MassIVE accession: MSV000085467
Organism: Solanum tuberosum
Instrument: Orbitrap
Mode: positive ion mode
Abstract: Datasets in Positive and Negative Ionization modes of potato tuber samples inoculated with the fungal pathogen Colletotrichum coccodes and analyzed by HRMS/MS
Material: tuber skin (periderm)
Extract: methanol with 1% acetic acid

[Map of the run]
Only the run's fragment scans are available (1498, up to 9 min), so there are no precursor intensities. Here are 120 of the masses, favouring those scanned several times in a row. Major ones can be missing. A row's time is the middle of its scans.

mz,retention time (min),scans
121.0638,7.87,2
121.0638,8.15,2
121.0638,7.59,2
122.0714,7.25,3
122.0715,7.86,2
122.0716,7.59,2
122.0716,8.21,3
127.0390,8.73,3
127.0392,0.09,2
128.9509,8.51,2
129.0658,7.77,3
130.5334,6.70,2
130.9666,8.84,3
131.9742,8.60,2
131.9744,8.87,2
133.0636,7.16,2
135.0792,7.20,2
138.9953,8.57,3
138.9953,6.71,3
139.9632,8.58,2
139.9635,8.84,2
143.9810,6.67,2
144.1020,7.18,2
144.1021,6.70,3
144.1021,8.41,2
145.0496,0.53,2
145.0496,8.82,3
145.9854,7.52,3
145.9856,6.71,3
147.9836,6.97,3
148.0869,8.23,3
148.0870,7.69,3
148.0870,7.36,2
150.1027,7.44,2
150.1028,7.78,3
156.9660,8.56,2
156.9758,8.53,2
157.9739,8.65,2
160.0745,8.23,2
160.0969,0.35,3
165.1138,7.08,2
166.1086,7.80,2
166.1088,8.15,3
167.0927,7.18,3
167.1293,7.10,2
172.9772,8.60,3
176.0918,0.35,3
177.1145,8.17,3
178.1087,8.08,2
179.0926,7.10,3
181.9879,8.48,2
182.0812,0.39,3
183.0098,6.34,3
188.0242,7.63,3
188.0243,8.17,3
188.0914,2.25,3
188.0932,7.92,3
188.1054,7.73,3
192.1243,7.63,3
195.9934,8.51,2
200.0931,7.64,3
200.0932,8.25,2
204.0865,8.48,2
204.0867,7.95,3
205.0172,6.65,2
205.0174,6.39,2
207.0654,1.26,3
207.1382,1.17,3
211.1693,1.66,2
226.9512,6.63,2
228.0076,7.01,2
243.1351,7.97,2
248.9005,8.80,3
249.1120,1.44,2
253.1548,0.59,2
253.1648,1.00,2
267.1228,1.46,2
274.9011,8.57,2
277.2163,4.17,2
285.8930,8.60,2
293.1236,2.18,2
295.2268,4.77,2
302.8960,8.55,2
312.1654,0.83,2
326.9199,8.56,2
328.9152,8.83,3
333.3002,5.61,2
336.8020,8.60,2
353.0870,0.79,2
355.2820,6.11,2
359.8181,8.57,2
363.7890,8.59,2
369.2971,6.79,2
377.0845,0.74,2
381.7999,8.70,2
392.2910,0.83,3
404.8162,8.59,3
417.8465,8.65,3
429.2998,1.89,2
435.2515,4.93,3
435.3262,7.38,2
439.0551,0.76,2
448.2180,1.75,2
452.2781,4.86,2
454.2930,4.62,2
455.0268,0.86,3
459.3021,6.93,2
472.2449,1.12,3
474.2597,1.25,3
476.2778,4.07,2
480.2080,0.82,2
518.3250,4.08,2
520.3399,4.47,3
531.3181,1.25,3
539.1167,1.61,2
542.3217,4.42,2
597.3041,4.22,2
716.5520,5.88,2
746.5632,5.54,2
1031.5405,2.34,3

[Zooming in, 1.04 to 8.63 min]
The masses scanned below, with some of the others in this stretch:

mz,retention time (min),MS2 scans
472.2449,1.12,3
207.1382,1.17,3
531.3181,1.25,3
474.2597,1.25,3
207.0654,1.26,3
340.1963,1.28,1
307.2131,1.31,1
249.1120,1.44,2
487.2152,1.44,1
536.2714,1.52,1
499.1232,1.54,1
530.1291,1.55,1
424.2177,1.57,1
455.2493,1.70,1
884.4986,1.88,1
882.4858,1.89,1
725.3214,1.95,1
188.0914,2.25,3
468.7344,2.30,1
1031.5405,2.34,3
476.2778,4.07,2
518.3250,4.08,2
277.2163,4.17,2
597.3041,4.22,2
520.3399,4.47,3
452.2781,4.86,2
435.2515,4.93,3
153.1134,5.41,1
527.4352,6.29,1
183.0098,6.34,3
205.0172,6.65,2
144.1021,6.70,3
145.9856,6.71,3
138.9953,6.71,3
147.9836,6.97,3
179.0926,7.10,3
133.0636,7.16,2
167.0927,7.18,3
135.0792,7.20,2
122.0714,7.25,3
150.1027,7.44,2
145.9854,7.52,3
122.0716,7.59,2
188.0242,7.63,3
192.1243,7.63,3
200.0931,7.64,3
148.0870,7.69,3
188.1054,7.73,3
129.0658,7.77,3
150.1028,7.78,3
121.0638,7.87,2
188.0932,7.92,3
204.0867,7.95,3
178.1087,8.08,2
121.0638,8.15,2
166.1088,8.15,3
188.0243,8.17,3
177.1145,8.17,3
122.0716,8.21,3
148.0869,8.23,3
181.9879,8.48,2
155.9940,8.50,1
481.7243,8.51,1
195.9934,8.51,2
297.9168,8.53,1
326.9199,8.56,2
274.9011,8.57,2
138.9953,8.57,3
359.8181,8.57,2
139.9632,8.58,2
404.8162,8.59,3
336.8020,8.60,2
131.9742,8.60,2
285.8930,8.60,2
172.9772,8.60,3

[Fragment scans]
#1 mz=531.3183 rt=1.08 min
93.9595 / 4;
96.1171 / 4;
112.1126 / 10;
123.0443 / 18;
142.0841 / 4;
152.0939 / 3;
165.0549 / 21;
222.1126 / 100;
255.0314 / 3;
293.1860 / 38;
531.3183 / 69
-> [M+H]+ of C28H42N4O6, probably Kukoamine A, O=C(CCc1ccc(O)c(O)c1)NCCCNCCCCNCCCNC(=O)CCc1ccc(O)c(O)c1. Estimated probability 0.82. Class: Phenols.
Assigned peaks:
112.1126 = C7H14N+
123.0443 = C7H7O2+ (*Cc1ccc(O)c(O)c1)
165.0549 = C9H9O3+ (*C(=O)CCc1ccc(O)c(O)c1)
222.1126 = C12H16NO3+ (*CCCNC(=O)CCc1ccc(O)c(O)c1)
293.1860 = C16H25N2O3+ (*CCCCNCCCNC(=O)CCc1ccc(O)c(O)c1)
531.3183 = C28H43N4O6+ (precursor)
Chance of each structure for C28H42N4O6 [M+H]+:
82% Kukoamine A, O=C(CCc1ccc(O)c(O)c1)NCCCNCCCCNCCCNC(=O)CCc1ccc(O)c(O)c1
14% Kukoamine B, NCCCN(CCCCNCCCNC(=O)CCc1ccc(O)c(O)c1)C(=O)CCc1ccc(O)c(O)c1
4% something else

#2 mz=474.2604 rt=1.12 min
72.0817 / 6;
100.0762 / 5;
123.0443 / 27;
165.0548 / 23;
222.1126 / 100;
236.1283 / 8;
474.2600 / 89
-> [M+H]+ of C25H35N3O6, probably Di-dihydrocaffeoyl spermidine, O=C(CCc1ccc(O)c(O)c1)NCCCCNCCCNC(=O)CCc1ccc(O)c(O)c1. Estimated probability 0.82.
Assigned peaks:
72.0817 = C4H10N+
100.0762 = C5H10NO+
123.0443 = C7H7O2+ (*Cc1ccc(O)c(O)c1)
165.0548 = C9H9O3+ (*C(=O)CCc1ccc(O)c(O)c1)
222.1126 = C12H16NO3+ (*CCCNC(=O)CCc1ccc(O)c(O)c1)
236.1283 = C13H18NO3+ (*CCCCNC(=O)CCc1ccc(O)c(O)c1)
474.2600 = C25H36N3O6+ (precursor)
Chance of each structure for C25H35N3O6 [M+H]+:
82% Di-dihydrocaffeoyl spermidine, O=C(CCc1ccc(O)c(O)c1)NCCCCNCCCNC(=O)CCc1ccc(O)c(O)c1
6% NCCCCN(CCCNC(=O)CCc1ccc(O)c(O)c1)C(=O)CCc1ccc(O)c(O)c1
3% NCCCNCCCCN(C(=O)CCc1ccc(O)c(O)c1)C(=O)CCc1ccc(O)c(O)c1
3% NCCCN(CCCCNC(=O)CCc1ccc(O)c(O)c1)C(=O)CCc1ccc(O)c(O)c1
6% something else

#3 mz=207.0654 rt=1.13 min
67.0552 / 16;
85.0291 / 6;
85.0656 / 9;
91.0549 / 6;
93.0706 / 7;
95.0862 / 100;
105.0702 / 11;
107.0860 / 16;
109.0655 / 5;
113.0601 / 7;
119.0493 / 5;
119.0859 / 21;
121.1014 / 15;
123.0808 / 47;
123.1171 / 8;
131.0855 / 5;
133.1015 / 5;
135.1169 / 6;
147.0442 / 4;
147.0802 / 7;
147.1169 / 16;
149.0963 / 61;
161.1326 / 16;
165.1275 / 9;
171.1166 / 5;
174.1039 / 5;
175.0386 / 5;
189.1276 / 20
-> The ion is C11H11O4+.

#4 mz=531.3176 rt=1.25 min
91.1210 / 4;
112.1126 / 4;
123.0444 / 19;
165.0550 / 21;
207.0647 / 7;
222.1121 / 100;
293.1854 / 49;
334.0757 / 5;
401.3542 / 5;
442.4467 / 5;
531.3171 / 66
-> [M+H]+ of C28H42N4O6, probably Kukoamine A, O=C(CCc1ccc(O)c(O)c1)NCCCNCCCCNCCCNC(=O)CCc1ccc(O)c(O)c1. Estimated probability 0.81.
Assigned peaks:
112.1126 = C7H14N+
123.0444 = C7H7O2+ (*Cc1ccc(O)c(O)c1)
165.0550 = C9H9O3+ (*C(=O)CCc1ccc(O)c(O)c1)
207.0647 = C11H11O4+
222.1121 = C12H16NO3+ (*CCCNC(=O)CCc1ccc(O)c(O)c1)
293.1854 = C16H25N2O3+ (*CCCCNCCCNC(=O)CCc1ccc(O)c(O)c1)
531.3171 = C28H43N4O6+ (precursor)
Chance of each structure for C28H42N4O6 [M+H]+:
81% Kukoamine A, O=C(CCc1ccc(O)c(O)c1)NCCCNCCCCNCCCNC(=O)CCc1ccc(O)c(O)c1
14% Kukoamine B, NCCCN(CCCCNCCCNC(=O)CCc1ccc(O)c(O)c1)C(=O)CCc1ccc(O)c(O)c1
5% something else

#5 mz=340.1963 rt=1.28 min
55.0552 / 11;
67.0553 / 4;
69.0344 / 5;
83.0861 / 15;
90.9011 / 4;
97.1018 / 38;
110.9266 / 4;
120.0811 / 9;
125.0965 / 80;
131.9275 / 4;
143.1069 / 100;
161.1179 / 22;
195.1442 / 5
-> Likely formula C14H26O8 ([M+NH4]+, ion C14H30NO8+). Estimated probability 0.97.
Assigned peaks:
55.0552 = C4H7+
67.0553 = C5H7+
69.0344 = C4H5O+
83.0861 = C6H11+
97.1018 = C7H13+
125.0965 = C8H13O+
143.1069 = C8H15O2+
161.1179 = C8H17O3+

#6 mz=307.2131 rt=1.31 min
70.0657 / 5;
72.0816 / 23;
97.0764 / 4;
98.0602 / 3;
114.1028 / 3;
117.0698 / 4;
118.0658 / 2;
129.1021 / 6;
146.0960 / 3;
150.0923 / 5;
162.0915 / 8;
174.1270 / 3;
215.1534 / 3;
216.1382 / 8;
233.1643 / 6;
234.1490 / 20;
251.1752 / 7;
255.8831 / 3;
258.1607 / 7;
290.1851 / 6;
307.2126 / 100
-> Formula C16H26N4O2 ([M+H]+), rings plus double bonds: 6. No structure assigned.
Assigned peaks:
70.0657 = C4H8N+
72.0816 = C4H10N+
97.0764 = C5H9N2+
98.0602 = C5H8NO+
114.1028 = C5H12N3+
117.0698 = C9H9+
118.0658 = C8H8N+
129.1021 = C6H13N2O+
146.0960 = C10H12N+
150.0923 = C9H12NO+
162.0915 = C10H12NO+
216.1382 = C14H18NO+ (C2H9N3O lost)
233.1643 = C14H21N2O+ (C2H6N2O lost)
234.1490 = C14H20NO2+ (C2H7N3 lost)
251.1752 = C14H23N2O2+ (C2H4N2 lost)
258.1607 = C15H20N3O+
307.2126 = C16H27N4O2+ (precursor)

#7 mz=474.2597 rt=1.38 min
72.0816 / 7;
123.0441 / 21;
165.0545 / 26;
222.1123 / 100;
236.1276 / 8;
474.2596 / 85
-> [M+H]+ of C25H35N3O6, probably Di-dihydrocaffeoyl spermidine, O=C(CCc1ccc(O)c(O)c1)NCCCCNCCCNC(=O)CCc1ccc(O)c(O)c1. Estimated probability 0.82.
Assigned peaks:
72.0816 = C4H10N+
123.0441 = C7H7O2+ (*Cc1ccc(O)c(O)c1)
165.0545 = C9H9O3+ (*C(=O)CCc1ccc(O)c(O)c1)
222.1123 = C12H16NO3+ (*CCCNC(=O)CCc1ccc(O)c(O)c1)
236.1276 = C13H18NO3+ (*CCCCNC(=O)CCc1ccc(O)c(O)c1)
474.2596 = C25H36N3O6+ (precursor)
Chance of each structure for C25H35N3O6 [M+H]+:
82% Di-dihydrocaffeoyl spermidine, O=C(CCc1ccc(O)c(O)c1)NCCCCNCCCNC(=O)CCc1ccc(O)c(O)c1
6% NCCCCN(CCCNC(=O)CCc1ccc(O)c(O)c1)C(=O)CCc1ccc(O)c(O)c1
3% NCCCNCCCCN(C(=O)CCc1ccc(O)c(O)c1)C(=O)CCc1ccc(O)c(O)c1
3% NCCCN(CCCCNC(=O)CCc1ccc(O)c(O)c1)C(=O)CCc1ccc(O)c(O)c1
6% something else

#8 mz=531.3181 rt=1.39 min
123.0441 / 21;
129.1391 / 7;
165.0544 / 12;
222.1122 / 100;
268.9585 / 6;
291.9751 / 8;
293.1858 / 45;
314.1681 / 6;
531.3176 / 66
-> [M+H]+ of C28H42N4O6, probably Kukoamine A, O=C(CCc1ccc(O)c(O)c1)NCCCNCCCCNCCCNC(=O)CCc1ccc(O)c(O)c1. Estimated probability 0.81.
Assigned peaks:
123.0441 = C7H7O2+ (*Cc1ccc(O)c(O)c1)
129.1391 = C7H17N2+
165.0544 = C9H9O3+ (*C(=O)CCc1ccc(O)c(O)c1)
222.1122 = C12H16NO3+ (*CCCNC(=O)CCc1ccc(O)c(O)c1)
293.1858 = C16H25N2O3+ (*CCCCNCCCNC(=O)CCc1ccc(O)c(O)c1)
531.3176 = C28H43N4O6+ (precursor)
Chance of each structure for C28H42N4O6 [M+H]+:
81% Kukoamine A, O=C(CCc1ccc(O)c(O)c1)NCCCNCCCCNCCCNC(=O)CCc1ccc(O)c(O)c1
14% Kukoamine B, NCCCN(CCCCNCCCNC(=O)CCc1ccc(O)c(O)c1)C(=O)CCc1ccc(O)c(O)c1
5% something else

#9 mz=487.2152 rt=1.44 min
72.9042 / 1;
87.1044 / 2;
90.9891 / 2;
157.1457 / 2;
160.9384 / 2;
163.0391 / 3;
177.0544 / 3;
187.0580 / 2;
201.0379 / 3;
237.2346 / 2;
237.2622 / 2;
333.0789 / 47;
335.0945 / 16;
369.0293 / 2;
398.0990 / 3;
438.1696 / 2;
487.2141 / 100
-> Likely formula C21H36O11 ([M+Na]+, ion C21H36NaO11+). Estimated probability 0.96.
Assigned peaks:
163.0391 = C9H7O3+
177.0544 = C10H9O3+
201.0379 = C6H10NaO6+
333.0789 = C11H18NaO10+
335.0945 = C11H20NaO10+
487.2141 = C21H36NaO11+ (precursor)
Chance of each structure for C21H36O11 [M+Na]+:
8% C=CC(C)(CCC=C(C)CO)OC1OC(COC2OCC(O)C(O)C2O)C(O)C(O)C1O
5% C=CC(C)(CCC=C(C)CO)OC1OC(COC2OCC(O)(CO)C2O)C(O)C(O)C1O
87% something else

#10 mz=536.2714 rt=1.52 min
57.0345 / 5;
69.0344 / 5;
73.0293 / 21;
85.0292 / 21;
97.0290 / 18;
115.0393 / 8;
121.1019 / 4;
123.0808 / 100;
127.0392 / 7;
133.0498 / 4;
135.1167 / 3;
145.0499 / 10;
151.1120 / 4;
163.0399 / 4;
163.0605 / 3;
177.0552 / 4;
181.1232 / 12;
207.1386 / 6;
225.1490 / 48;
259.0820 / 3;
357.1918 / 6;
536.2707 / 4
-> Likely formula C24H38O12 ([M+NH4]+, ion C24H42NO12+). Estimated probability 0.98.
Assigned peaks:
57.0345 = C3H5O+
69.0344 = C4H5O+
73.0293 = C3H5O2+
85.0292 = C4H5O2+
97.0290 = C5H5O2+
115.0393 = C5H7O3+
123.0808 = C8H11O+
127.0392 = C6H7O3+
133.0498 = C5H9O4+
145.0499 = C6H9O4+
181.1232 = C11H17O2+
207.1386 = C13H19O2+
225.1490 = C13H21O3+
357.1918 = C18H29O7+
536.2707 = C24H42NO12+ (precursor)

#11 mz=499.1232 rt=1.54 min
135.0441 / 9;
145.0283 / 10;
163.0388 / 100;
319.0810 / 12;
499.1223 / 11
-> Putatively Isochlorogenic acid A (C25H24O12, [M+H-H2O]+): O=C(C=Cc1ccc(O)c(O)c1)OC1CC(O)(C(=O)O)CC(OC(=O)C=Cc2ccc(O)c(O)c2)C1O The spectrum does not separate it from Cynarin (O=C(C=Cc1ccc(O)c(O)c1)OC1CC(OC(=O)C=Cc2ccc(O)c(O)c2)(C(=O)O)CC(O)C1O).
Assigned peaks:
135.0441 = C8H7O2+
145.0283 = C9H5O2+
163.0388 = C9H7O3+
319.0810 = C16H15O7+
499.1223 = C25H23O11+ (precursor)

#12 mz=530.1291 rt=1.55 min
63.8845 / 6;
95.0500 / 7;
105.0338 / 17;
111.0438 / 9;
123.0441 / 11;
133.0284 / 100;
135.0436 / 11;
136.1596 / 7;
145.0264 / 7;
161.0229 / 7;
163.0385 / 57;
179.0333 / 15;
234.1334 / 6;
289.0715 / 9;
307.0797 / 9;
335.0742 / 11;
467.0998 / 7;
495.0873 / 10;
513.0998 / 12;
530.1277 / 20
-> Candidate ion formulas, none certain: C17H30N3O12P2+, score 0.73. If C17H30N3O12P2+: fragments: 467.0998 C16H25N2O10P2+, 234.1334 C10H20NO5+, 163.0385 C9H7O3+, 161.0229 C9H5O3+, 145.0264 C2H10O5P+, 135.0436 C8H7O2+, 133.0284 C8H5O2+, 123.0441 C7H7O2+, 111.0438 C6H7O2+, 105.0338 C7H5O+, 95.0500 C6H7O+.

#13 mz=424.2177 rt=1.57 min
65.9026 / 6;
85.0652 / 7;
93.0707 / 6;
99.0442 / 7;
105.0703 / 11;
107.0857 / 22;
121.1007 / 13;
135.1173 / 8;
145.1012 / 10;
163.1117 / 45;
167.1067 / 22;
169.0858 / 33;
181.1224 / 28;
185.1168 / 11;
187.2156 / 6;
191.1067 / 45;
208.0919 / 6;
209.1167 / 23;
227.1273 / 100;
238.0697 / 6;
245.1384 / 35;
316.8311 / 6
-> The ion is C18H34NO10+. Estimated probability 1.00.
Assigned peaks:
85.0652 = C5H9O+
93.0707 = C7H9+
99.0442 = C5H7O2+
105.0703 = C8H9+
107.0857 = C8H11+
121.1007 = C9H13+
135.1173 = C10H15+
145.1012 = C11H13+
163.1117 = C11H15O+
167.1067 = C10H15O2+
169.0858 = C9H13O3+
181.1224 = C11H17O2+
185.1168 = C10H17O3+
191.1067 = C12H15O2+
209.1167 = C12H17O3+
227.1273 = C12H19O4+
245.1384 = C12H21O5+

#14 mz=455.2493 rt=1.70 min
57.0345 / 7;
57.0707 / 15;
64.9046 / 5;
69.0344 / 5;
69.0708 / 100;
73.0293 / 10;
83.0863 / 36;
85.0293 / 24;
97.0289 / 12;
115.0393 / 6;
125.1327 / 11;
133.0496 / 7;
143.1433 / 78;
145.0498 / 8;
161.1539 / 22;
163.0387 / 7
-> The ion is C20H39O11+. Estimated probability 0.94.
Assigned peaks:
57.0345 = C3H5O+
57.0707 = C4H9+
69.0344 = C4H5O+
69.0708 = C5H9+
73.0293 = C3H5O2+
83.0863 = C6H11+
85.0293 = C4H5O2+
97.0289 = C5H5O2+
115.0393 = C5H7O3+
125.1327 = C9H17+
133.0496 = C5H9O4+
143.1433 = C9H19O+
145.0498 = C6H9O4+
161.1539 = C9H21O2+
163.0387 = C9H7O3+

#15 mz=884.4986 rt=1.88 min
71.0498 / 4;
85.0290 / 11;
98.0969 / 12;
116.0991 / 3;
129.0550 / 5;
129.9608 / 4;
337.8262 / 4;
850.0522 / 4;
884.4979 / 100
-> Ion formula probably C45H74NO16+. Estimated probability 0.84.
Assigned peaks:
71.0498 = C4H7O+
85.0290 = C4H5O2+
98.0969 = C6H12N+
129.0550 = C6H9O3+
884.4979 = C45H74NO16+ (precursor)
Chance of each structure for C45H73NO16 [M+H]+:
9% CC1CCC2(OC3CC4C5CC=C6CCCCC6(C)C5CCC4(C)C3C2C)N(OC2OC(CO)C(O)C(OC3OC(CO)C(O)C(O)C3OC3OC(C)C(O)C(O)C3O)C2O)C1
5% CC1CCC2(NC1)OC1CC3C4CC=C5CC(OC6OC(CO)C(OC7OC(CO)C(O)C(O)C7OC7OC(C)C(O)C(O)C7O)C(O)C6O)CCC5(C)C4CCC3(C)C1C2C
86% something else

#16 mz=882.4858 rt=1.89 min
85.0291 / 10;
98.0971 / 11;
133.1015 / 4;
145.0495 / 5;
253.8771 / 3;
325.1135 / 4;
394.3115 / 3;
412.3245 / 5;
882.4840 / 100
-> Ion formula probably C45H72NO16+. Estimated probability 0.61.
Assigned peaks:
85.0291 = C4H5O2+
98.0971 = C6H12N+
133.1015 = C10H13+
145.0495 = C6H9O4+
325.1135 = C12H21O10+
394.3115 = C27H40NO+
882.4840 = C45H72NO16+ (precursor)
Chance of each structure for C45H71NO16 [M+H]+:
22% CC1CCC2C(C)C3C(CC4C5C(=O)C=C6CC(OC7OC(CO)C(O)C(OC8OC(CO)C(O)C(O)C8O)C7OC7OC(C)C(O)C(O)C7O)CCC6(C)C5CCC43C)N2C1
78% something else

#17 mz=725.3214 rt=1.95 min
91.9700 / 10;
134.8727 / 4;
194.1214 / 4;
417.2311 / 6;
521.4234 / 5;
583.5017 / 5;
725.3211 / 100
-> The ion is C30H54NaO18+. This ion alone may not settle the call.

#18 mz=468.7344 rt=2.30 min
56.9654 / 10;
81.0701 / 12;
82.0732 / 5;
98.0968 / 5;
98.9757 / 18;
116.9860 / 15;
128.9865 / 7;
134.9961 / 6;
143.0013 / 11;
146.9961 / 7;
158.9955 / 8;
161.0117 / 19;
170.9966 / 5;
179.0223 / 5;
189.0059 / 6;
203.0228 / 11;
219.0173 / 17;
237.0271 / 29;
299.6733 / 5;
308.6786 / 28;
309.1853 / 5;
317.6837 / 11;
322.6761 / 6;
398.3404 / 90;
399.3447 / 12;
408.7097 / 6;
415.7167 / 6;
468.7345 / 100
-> Low-mass fragments fit 98.0968 C6H12N+, 81.0701 C6H9+.

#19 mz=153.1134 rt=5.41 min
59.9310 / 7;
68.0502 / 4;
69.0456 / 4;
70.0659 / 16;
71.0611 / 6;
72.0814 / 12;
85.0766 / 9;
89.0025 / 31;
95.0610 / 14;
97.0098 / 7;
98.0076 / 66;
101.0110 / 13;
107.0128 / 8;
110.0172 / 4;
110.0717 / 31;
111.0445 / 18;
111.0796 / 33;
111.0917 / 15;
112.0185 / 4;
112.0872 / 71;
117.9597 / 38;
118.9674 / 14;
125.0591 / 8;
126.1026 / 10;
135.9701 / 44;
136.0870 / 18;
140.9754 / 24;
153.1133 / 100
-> The ion is C7H13N4+.

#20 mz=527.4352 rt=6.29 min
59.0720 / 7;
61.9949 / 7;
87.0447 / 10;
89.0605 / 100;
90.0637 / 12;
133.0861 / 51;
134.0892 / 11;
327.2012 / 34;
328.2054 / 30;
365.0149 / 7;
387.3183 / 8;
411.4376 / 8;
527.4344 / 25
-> Likely formula C27H56O8 ([M+NH4]+, ion C27H60NO8+). The selected precursor is its M+1 isotope peak. Estimated probability 0.87.

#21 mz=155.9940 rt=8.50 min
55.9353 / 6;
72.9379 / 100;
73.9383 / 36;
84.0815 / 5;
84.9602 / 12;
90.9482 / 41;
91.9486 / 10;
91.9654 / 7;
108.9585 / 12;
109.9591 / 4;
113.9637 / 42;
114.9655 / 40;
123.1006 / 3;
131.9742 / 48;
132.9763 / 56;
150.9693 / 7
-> Likely inorganic or metal-containing ion. Estimated probability 0.80.

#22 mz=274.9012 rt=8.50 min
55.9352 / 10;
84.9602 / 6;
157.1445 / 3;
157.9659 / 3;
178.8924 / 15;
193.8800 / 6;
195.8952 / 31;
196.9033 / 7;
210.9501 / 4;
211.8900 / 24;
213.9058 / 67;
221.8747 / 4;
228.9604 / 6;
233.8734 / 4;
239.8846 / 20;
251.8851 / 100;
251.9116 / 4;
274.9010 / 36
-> Likely inorganic or metal-containing ion. Estimated probability 0.80.

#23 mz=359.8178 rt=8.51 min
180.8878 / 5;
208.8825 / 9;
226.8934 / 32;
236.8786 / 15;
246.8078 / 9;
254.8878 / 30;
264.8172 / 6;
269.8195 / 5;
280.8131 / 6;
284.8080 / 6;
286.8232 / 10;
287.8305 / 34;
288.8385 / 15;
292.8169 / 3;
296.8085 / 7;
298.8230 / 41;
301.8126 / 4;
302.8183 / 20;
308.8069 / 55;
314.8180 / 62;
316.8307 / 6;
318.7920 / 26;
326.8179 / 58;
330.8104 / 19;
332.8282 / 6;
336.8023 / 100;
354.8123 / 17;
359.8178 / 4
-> Likely inorganic or metal-containing ion. Estimated probability 0.80.

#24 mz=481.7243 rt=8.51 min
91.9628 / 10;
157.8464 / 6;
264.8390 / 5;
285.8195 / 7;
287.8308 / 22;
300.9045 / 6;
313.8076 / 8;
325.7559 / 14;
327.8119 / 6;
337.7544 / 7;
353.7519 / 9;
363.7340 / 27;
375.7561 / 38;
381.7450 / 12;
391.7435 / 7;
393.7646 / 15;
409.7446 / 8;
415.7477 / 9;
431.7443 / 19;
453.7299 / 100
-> Likely inorganic or metal-containing ion. Estimated probability 0.80.

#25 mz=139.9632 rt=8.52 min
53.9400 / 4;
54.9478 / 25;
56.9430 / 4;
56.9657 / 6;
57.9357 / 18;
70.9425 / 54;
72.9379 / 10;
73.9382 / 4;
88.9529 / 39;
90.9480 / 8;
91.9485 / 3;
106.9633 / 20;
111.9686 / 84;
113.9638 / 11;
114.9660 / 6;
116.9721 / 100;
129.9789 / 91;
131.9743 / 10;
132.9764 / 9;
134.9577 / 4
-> Likely inorganic or metal-containing ion. Estimated probability 0.80.

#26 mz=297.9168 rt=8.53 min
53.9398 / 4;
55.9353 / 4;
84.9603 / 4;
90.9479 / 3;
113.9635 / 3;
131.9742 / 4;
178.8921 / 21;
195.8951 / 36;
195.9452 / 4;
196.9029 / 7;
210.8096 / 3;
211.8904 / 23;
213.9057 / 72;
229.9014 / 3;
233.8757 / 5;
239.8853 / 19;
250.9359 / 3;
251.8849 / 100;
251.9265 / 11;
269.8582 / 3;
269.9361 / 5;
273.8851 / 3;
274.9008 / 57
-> Likely inorganic or metal-containing ion. Estimated probability 0.80.

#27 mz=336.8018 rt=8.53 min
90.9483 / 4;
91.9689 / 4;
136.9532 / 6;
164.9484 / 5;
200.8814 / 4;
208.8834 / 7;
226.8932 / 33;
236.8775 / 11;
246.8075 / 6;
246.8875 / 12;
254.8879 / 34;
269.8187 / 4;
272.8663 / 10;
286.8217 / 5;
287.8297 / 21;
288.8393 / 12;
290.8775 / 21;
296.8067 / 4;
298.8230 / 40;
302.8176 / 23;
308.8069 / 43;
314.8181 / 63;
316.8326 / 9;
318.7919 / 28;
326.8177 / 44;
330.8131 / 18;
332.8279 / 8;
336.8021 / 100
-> Likely inorganic or metal-containing ion. Estimated probability 0.80.

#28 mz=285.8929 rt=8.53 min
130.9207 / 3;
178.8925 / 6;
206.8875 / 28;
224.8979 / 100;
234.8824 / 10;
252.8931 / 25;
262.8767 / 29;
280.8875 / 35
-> Likely inorganic or metal-containing ion. Estimated probability 0.80.

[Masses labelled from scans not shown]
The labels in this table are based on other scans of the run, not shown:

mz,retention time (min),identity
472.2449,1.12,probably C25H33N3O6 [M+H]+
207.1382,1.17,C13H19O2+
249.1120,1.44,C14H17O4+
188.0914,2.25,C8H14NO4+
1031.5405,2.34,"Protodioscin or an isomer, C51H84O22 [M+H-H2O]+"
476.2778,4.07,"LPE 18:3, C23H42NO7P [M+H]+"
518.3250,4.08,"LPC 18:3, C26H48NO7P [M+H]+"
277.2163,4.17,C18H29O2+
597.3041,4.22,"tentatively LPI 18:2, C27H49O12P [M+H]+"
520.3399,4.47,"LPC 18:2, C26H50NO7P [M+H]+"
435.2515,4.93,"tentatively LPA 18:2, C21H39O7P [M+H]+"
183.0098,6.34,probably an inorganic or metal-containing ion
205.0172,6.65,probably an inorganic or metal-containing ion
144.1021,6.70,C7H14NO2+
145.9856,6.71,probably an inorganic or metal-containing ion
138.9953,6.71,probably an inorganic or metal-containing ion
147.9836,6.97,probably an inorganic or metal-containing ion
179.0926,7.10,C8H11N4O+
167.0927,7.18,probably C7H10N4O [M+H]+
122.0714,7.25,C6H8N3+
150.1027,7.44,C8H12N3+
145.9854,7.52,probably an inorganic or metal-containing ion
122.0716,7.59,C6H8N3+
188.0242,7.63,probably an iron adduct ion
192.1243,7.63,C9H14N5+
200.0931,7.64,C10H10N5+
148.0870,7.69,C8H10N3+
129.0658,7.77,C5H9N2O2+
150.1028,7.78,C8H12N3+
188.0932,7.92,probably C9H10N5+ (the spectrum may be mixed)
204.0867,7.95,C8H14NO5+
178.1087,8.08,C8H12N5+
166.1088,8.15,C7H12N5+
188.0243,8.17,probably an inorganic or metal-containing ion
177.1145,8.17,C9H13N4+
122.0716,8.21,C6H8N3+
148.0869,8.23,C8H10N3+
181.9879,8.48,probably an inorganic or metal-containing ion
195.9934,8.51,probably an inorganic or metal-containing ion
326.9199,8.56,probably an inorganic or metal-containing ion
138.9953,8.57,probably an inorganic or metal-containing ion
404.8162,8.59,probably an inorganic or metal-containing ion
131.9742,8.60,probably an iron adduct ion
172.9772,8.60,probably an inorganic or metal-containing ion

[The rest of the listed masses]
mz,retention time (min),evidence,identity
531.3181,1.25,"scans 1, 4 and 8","likely Kukoamine A, C28H42N4O6 [M+H]+"
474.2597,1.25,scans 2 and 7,"likely Di-dihydrocaffeoyl spermidine, C25H35N3O6 [M+H]+"
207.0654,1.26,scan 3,probably C11H11O4+
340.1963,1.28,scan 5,probably C14H26O8 [M+NH4]+
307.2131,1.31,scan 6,probably C16H26N4O2 [M+H]+
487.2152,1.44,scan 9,probably C21H36O11 [M+Na]+
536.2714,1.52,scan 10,probably C24H38O12 [M+NH4]+
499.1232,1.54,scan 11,"putatively Isochlorogenic acid A or an isomer, C25H24O12 [M+H-H2O]+"
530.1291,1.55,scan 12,not assigned
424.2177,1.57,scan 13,C18H34NO10+
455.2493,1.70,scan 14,C20H39O11+
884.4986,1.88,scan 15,tentatively C45H74NO16+
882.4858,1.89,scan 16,tentatively C45H72NO16+
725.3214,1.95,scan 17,probably C30H54NaO18+
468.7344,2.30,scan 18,not assigned
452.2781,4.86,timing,probably [M+NH4]+ of the molecule that gives 435.2515 (tentatively LPA 18:2)
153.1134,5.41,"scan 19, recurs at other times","probably C7H13N4+ (perhaps background, or a peak's tail)"
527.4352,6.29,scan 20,perhaps an isotope peak of C27H60NO8+
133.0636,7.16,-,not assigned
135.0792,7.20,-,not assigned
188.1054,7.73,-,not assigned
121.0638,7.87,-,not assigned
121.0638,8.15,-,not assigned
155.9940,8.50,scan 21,probably an inorganic or metal-containing ion
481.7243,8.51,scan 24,probably an inorganic or metal-containing ion
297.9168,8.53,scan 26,probably an inorganic or metal-containing ion
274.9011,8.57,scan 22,probably an inorganic or metal-containing ion
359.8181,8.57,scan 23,probably an inorganic or metal-containing ion
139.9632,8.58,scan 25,probably an inorganic or metal-containing ion
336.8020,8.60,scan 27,probably an inorganic or metal-containing ion
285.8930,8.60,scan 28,probably an inorganic or metal-containing ion

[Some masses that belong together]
- At 4.93 min, 2 masses probably come from one molecule, tentatively LPA 18:2 (C21H39O7P): 435.2515 [M+H]+ and 452.2781 [M+NH4]+.